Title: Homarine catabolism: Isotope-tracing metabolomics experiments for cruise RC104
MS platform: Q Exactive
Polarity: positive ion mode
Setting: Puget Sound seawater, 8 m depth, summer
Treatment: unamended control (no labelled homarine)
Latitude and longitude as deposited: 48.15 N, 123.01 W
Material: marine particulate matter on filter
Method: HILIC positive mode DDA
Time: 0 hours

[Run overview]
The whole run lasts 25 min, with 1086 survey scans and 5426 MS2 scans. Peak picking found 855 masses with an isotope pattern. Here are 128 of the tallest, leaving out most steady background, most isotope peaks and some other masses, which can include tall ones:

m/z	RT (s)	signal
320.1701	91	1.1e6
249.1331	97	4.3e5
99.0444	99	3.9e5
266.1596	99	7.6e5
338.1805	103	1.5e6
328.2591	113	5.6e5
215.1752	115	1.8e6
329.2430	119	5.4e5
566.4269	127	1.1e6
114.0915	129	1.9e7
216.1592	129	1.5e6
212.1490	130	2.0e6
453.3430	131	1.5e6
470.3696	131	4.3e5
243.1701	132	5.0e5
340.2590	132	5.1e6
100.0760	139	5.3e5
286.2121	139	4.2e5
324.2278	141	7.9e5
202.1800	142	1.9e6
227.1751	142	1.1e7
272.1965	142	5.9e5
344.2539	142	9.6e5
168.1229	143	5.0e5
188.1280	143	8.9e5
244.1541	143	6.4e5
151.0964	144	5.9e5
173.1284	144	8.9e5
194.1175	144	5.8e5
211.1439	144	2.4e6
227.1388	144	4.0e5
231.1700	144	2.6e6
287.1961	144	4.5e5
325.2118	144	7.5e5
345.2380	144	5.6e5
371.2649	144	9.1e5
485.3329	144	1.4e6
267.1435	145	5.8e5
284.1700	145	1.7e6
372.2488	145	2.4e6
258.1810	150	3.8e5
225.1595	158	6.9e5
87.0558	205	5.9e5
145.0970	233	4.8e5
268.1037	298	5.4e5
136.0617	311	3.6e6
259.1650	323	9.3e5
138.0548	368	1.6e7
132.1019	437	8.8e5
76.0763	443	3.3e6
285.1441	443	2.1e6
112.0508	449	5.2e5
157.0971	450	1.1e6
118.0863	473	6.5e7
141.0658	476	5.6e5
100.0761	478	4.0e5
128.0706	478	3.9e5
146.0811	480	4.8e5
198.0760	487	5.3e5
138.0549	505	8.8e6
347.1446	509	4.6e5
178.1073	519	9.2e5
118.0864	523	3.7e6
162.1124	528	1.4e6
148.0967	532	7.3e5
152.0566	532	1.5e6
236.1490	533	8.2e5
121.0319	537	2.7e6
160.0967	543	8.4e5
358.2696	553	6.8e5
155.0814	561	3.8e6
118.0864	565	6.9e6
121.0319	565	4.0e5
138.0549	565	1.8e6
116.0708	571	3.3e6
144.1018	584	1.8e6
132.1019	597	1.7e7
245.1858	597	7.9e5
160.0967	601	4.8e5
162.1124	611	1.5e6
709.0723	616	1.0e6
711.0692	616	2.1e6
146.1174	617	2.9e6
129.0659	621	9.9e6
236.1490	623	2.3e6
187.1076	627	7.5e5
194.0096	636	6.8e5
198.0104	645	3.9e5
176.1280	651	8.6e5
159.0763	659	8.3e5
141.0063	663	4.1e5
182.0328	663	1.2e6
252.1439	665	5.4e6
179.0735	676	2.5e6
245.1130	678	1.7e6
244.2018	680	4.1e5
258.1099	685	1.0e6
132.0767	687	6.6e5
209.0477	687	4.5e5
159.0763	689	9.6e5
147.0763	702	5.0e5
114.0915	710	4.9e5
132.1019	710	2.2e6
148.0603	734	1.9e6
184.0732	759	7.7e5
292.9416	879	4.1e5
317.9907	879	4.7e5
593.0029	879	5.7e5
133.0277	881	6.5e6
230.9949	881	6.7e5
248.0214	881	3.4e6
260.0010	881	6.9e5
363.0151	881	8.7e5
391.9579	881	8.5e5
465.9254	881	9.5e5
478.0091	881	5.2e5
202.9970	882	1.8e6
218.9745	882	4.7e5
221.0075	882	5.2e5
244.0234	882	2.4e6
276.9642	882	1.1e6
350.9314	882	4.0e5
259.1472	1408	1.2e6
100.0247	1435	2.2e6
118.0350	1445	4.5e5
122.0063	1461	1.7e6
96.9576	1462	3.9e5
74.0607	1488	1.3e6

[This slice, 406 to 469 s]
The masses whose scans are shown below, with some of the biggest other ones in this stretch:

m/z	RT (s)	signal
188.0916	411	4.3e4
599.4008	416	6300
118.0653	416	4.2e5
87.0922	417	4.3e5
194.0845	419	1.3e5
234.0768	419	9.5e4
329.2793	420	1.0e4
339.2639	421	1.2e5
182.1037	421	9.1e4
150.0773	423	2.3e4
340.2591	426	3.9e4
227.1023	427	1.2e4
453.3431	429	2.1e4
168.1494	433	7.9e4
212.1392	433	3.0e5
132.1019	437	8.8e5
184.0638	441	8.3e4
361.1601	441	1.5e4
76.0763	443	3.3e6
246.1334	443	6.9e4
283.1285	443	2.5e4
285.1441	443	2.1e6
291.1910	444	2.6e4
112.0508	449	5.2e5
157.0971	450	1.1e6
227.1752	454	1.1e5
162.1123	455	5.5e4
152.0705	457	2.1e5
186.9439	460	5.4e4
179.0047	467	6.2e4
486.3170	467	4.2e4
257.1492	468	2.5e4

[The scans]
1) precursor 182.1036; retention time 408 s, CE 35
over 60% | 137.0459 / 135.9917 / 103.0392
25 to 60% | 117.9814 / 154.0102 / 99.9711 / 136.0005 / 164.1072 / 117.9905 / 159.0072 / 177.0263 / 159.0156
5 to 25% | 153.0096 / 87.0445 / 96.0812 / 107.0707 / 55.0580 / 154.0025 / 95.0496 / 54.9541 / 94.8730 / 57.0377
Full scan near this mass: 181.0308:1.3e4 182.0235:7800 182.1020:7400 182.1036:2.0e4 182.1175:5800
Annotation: Precursor loses C2H7N to 137.0459. Small ions: 137.0459 C5H5N4O+, 107.0707 C4H11O3+. Formula: undetermined. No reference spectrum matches. The spectrum may be mixed.

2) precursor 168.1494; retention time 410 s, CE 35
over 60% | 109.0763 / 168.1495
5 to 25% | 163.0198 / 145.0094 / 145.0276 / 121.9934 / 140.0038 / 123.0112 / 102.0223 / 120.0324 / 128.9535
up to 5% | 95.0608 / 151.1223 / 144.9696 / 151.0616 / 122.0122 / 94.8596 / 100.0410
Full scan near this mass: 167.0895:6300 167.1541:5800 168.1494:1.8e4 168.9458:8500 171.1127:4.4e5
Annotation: Likely formula C9H17N3 ([M+H]+, ion C9H18N3+). (p = 0.75) The spectrum may be mixed.
Candidates for C9H17N3 [M+H]+, with the chance of each:
N-[2-(1H-imidazol-5-yl)ethyl]-N-methylpropan-2-amine, CC(C)N(C)CCc1cnc[nH]1: 0.07
N-[2-(1H-imidazol-5-yl)ethyl]-N-methylpropan-1-amine, CCCN(C)CCc1cnc[nH]1: 0.06
something else: 0.87
Peak formulas, by exact mass:
168.1495 = C9H18N3+ precursor
109.0763 = C6H9N2+
95.0608 = C5H7N2+

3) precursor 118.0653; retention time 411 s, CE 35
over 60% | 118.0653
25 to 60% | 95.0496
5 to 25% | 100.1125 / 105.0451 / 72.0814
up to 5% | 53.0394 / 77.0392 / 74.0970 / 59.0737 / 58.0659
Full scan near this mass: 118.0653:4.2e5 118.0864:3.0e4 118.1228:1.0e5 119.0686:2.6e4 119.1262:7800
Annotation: Composition C8H8N+; not identified further.

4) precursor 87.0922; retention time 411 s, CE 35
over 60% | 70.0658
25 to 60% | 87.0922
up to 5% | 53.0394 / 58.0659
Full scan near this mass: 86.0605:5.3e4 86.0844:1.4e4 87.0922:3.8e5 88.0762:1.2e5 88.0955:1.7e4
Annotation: Likely formula C4H10N2 ([M+H]+, ion C4H11N2+). (p = 0.85).
Candidates for C4H10N2 [M+H]+, with the chance of each:
2-methylprop-1-ene-1,1-diamine, CC(C)=C(N)N: 0.11
1-imino-2-methylpropan-2-amine, CC(C)(N)C=N: 0.04
but-3-ene-1,1-diamine, C=CCC(N)N: 0.04
2-(methylideneamino)propan-2-amine, C=NC(C)(C)N: 0.04
pyrrolidin-3-amine, NC1CCNC1: 0.03
something else: 0.74
Peak formulas, by exact mass:
87.0922 = C4H11N2+ precursor
70.0658 = C4H8N+

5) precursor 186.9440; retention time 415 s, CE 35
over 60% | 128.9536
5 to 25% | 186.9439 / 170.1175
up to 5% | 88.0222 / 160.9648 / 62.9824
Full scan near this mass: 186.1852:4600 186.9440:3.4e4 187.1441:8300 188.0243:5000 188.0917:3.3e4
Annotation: Reads as inorganic or metal-containing ion. (p = 0.80)

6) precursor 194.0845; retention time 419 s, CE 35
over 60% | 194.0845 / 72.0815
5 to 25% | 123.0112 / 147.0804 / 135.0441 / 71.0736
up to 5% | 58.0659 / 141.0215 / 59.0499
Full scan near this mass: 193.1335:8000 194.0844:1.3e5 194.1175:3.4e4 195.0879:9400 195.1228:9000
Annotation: Ion formula probably C7H16NO3S+. (p = 0.77).
Peak formulas, by exact mass:
194.0845 = C7H16NO3S+ precursor
123.0112 = C3H7O3S+
72.0815 = C4H10N+
58.0659 = C3H8N+

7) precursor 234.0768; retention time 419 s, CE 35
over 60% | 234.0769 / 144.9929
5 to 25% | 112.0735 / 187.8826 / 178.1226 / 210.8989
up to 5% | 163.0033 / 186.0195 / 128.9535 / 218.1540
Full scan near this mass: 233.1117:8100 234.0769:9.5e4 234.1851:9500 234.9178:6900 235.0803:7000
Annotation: Tentatively C[N+](C)(CCO)CCCS(=O)(=O)[O-] (C7H17NO4S, [M+Na]+). (p = 0.54). Class: Organic sulfonic acids and derivatives.
Candidates for C7H17NO4S [M+Na]+, with the chance of each:
C[N+](C)(CCO)CCCS(=O)(=O)[O-]: 0.54
something else: 0.46
Peak formulas, by exact mass:
234.0769 = C7H17NNaO4S+ precursor
163.0033 = C3H8NaO4S+
144.9929 = C3H6NaO3S+
112.0735 = C4H11NNaO+

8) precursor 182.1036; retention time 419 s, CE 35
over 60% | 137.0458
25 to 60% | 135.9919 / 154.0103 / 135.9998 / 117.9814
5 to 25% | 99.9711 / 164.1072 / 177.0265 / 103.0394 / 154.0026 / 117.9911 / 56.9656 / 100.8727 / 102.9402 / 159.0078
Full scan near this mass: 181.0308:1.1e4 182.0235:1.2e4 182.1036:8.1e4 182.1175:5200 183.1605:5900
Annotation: Ion formula probably C7H12N5O+. This scan alone may not settle the call.

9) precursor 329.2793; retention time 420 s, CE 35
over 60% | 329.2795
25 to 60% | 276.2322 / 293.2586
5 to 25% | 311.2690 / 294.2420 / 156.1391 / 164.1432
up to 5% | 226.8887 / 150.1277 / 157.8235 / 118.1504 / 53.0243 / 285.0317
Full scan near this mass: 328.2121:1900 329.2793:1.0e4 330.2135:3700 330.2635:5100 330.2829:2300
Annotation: Composition C18H37N2O3+; not identified further. (p = 0.99).
Peak formulas, by exact mass:
329.2795 = C18H37N2O3+ precursor
293.2586 = C18H33N2O+
276.2322 = C18H30NO+
164.1432 = C11H18N+
156.1391 = C9H18NO+
150.1277 = C10H16N+

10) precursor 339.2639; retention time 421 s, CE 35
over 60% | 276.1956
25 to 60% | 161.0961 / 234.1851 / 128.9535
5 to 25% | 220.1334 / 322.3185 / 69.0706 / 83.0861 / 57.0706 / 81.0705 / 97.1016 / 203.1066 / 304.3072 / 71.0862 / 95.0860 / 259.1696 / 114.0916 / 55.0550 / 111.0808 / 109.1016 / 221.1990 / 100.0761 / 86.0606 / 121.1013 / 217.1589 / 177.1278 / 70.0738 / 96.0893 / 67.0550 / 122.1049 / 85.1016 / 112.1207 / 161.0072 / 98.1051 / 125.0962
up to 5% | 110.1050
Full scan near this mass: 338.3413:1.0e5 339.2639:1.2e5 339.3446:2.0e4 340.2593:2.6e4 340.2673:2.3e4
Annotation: Small ions: 161.0961 C11H13O+, 125.0962 C8H13O+, 121.1013 C9H13+, 114.0916 C6H12NO+, 111.0808 C7H11O+, 109.1016 C8H13+, 100.0761 C5H10NO+, 97.1016 C7H13+, 95.0860 C7H11+, 86.0606 C4H8NO+, 85.1016 C6H13+, 83.0861 C6H11+, 81.0705 C6H9+, 71.0862 C5H11+, 69.0706 C5H9+. Formula: undetermined. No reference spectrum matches.

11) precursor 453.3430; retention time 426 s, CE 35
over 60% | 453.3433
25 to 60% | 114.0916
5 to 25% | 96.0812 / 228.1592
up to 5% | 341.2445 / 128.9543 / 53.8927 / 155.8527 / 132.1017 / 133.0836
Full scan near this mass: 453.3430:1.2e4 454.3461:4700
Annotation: Ion formula probably C24H45N4O4+. The call may need more than this one scan. (p = 0.66).
Candidates for C24H44N4O4 [M+H]+, with the chance of each:
O=C1CCCCCNC(=O)CCCCCNC(=O)CCCCCNC(=O)CCCCCN1: 0.17
something else: 0.83
Peak formulas, by exact mass:
453.3433 = C24H45N4O4+ precursor
341.2445 = C18H33N2O4+
228.1592 = C12H22NO3+
132.1017 = C6H14NO2+
114.0916 = C6H12NO+
96.0812 = C6H10N+

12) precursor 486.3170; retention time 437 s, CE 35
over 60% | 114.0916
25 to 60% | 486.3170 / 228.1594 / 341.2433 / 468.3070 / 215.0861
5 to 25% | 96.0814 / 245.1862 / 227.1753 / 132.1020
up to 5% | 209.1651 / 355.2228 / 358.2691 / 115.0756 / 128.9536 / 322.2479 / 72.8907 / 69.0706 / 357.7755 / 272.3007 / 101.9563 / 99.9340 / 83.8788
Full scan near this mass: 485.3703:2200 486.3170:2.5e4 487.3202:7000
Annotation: Likely O=C(O)CCCCCNC(=O)CCCCCNC(=O)CCCCCNC(=O)CCCCC(=O)O (C24H43N3O7, [M+H]+). (p = 0.71). Class: Carboxylic acids and derivatives.
Candidates for C24H43N3O7 [M+H]+, with the chance of each:
O=C(O)CCCCCNC(=O)CCCCCNC(=O)CCCCCNC(=O)CCCCC(=O)O: 0.71
something else: 0.29
Peak formulas, by exact mass:
486.3170 = C24H44N3O7+ precursor
468.3070 = C24H42N3O6+
355.2228 = C18H31N2O5+ (piece *C(=O)CCCCCNC(=O)CCCCCNC(=O)CCCCC(=O)O)
245.1862 = C12H25N2O3+ (piece *NCCCCCC(=O)NCCCCCC(=O)O)
228.1594 = C12H22NO3+ (piece *CCCCCC(=O)NCCCCCC(=O)O)
227.1753 = C12H23N2O2+
215.0861 = C17H11+
209.1651 = C12H21N2O+
132.1020 = C6H14NO2+ (piece *NCCCCCC(=O)O)
114.0916 = C6H12NO+
96.0814 = C6H10N+

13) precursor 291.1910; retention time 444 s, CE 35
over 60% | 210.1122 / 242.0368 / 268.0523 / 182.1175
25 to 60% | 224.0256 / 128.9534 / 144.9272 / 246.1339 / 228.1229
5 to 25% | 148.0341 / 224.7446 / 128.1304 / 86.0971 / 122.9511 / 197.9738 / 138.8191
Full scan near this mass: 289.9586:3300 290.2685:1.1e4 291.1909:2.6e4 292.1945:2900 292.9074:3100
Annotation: Precursor loses C2H7N to 246.1339. Small ions: 86.0971 C5H12N+. Commonly read as 86.0971 (leucine or isoleucine immonium), though other structures fit. Formula: undetermined. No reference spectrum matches.

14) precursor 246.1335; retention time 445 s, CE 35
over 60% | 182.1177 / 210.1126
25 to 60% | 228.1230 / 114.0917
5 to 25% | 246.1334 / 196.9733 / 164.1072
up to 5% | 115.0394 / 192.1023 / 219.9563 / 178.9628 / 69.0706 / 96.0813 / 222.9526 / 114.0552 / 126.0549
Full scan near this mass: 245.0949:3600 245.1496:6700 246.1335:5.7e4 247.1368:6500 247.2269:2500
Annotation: Composition C11H20NO5+; not identified further. (p = 1.00).
Peak formulas, by exact mass:
246.1334 = C11H20NO5+ precursor
228.1230 = C11H18NO4+
210.1126 = C11H16NO3+
192.1023 = C11H14NO2+
182.1177 = C10H16NO2+
164.1072 = C10H14NO+
115.0394 = C5H7O3+
114.0917 = C6H12NO+

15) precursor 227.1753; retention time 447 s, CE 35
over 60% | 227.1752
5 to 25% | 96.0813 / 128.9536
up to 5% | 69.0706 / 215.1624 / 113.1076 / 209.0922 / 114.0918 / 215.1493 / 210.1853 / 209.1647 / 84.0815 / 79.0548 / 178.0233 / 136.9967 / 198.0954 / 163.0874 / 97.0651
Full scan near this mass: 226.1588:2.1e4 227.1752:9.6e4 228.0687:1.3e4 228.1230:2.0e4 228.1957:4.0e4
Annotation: Ion formula probably C12H23N2O2+. (p = 0.81).
Peak formulas, by exact mass:
227.1752 = C12H23N2O2+ precursor
209.1647 = C12H21N2O+
114.0918 = C6H12NO+
113.1076 = C6H13N2+
96.0813 = C6H10N+
84.0815 = C5H10N+
79.0548 = C6H7+
69.0706 = C5H9+

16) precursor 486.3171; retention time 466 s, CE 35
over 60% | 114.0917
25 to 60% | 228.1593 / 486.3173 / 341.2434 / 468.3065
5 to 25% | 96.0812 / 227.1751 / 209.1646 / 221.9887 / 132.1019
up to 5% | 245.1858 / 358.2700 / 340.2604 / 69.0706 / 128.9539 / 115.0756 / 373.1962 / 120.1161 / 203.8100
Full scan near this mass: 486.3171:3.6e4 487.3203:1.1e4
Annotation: Likely O=C(O)CCCCCNC(=O)CCCCCNC(=O)CCCCCNC(=O)CCCCC(=O)O (C24H43N3O7, [M+H]+). (p = 0.72). Class: Carboxylic acids and derivatives.
Candidates for C24H43N3O7 [M+H]+, with the chance of each:
O=C(O)CCCCCNC(=O)CCCCCNC(=O)CCCCCNC(=O)CCCCC(=O)O: 0.72
something else: 0.28
Peak formulas, by exact mass:
486.3173 = C24H44N3O7+ precursor
341.2434 = C18H33N2O4+ (piece *CCCCCC(=O)NCCCCCC(=O)NCCCCCC(=O)O)
245.1858 = C12H25N2O3+ (piece *NCCCCCC(=O)NCCCCCC(=O)O)
228.1593 = C12H22NO3+ (piece *CCCCCC(=O)NCCCCCC(=O)O)
227.1751 = C12H23N2O2+
209.1646 = C12H21N2O+
132.1019 = C6H14NO2+ (piece *NCCCCCC(=O)O)
114.0917 = C6H12NO+
96.0812 = C6H10N+

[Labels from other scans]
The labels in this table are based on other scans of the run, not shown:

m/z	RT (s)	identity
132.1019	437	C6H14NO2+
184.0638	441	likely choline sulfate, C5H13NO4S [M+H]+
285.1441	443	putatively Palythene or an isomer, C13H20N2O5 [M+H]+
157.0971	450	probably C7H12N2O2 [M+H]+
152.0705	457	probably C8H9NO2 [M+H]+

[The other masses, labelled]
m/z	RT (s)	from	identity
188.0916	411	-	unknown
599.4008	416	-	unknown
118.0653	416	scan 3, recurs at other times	probably C8H8N+ (perhaps background, or a peak's tail)
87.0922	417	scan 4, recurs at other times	probably C4H10N2 [M+H]+ (perhaps background, or a peak's tail)
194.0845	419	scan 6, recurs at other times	tentatively C7H16NO3S+ (perhaps background, or a peak's tail)
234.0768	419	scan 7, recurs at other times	tentatively C[N+](C)(CCO)CCCS(=O)(=O)[O-], C7H17NO4S [M+Na]+, usually a lab contaminant (perhaps background, or a peak's tail)
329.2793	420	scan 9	C18H37N2O3+
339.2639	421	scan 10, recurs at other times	unknown (perhaps background, or a peak's tail)
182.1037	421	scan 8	tentatively C7H12N5O+
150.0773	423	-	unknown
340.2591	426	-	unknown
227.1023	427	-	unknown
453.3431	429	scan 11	tentatively C24H45N4O4+
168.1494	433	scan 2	probably C9H17N3 [M+H]+ (the spectrum may be mixed)
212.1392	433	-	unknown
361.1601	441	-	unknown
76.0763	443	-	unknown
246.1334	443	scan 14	C11H20NO5+
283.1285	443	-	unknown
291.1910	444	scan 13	unknown
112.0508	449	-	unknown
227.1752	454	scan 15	tentatively C12H23N2O2+
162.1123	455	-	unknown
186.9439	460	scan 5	probably an inorganic or metal-containing ion
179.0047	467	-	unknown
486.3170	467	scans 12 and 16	likely O=C(O)CCCCCNC(=O)CCCCCNC(=O)CCCCCNC(=O)CCCCC(=O)O, C24H43N3O7 [M+H]+, usually a lab contaminant
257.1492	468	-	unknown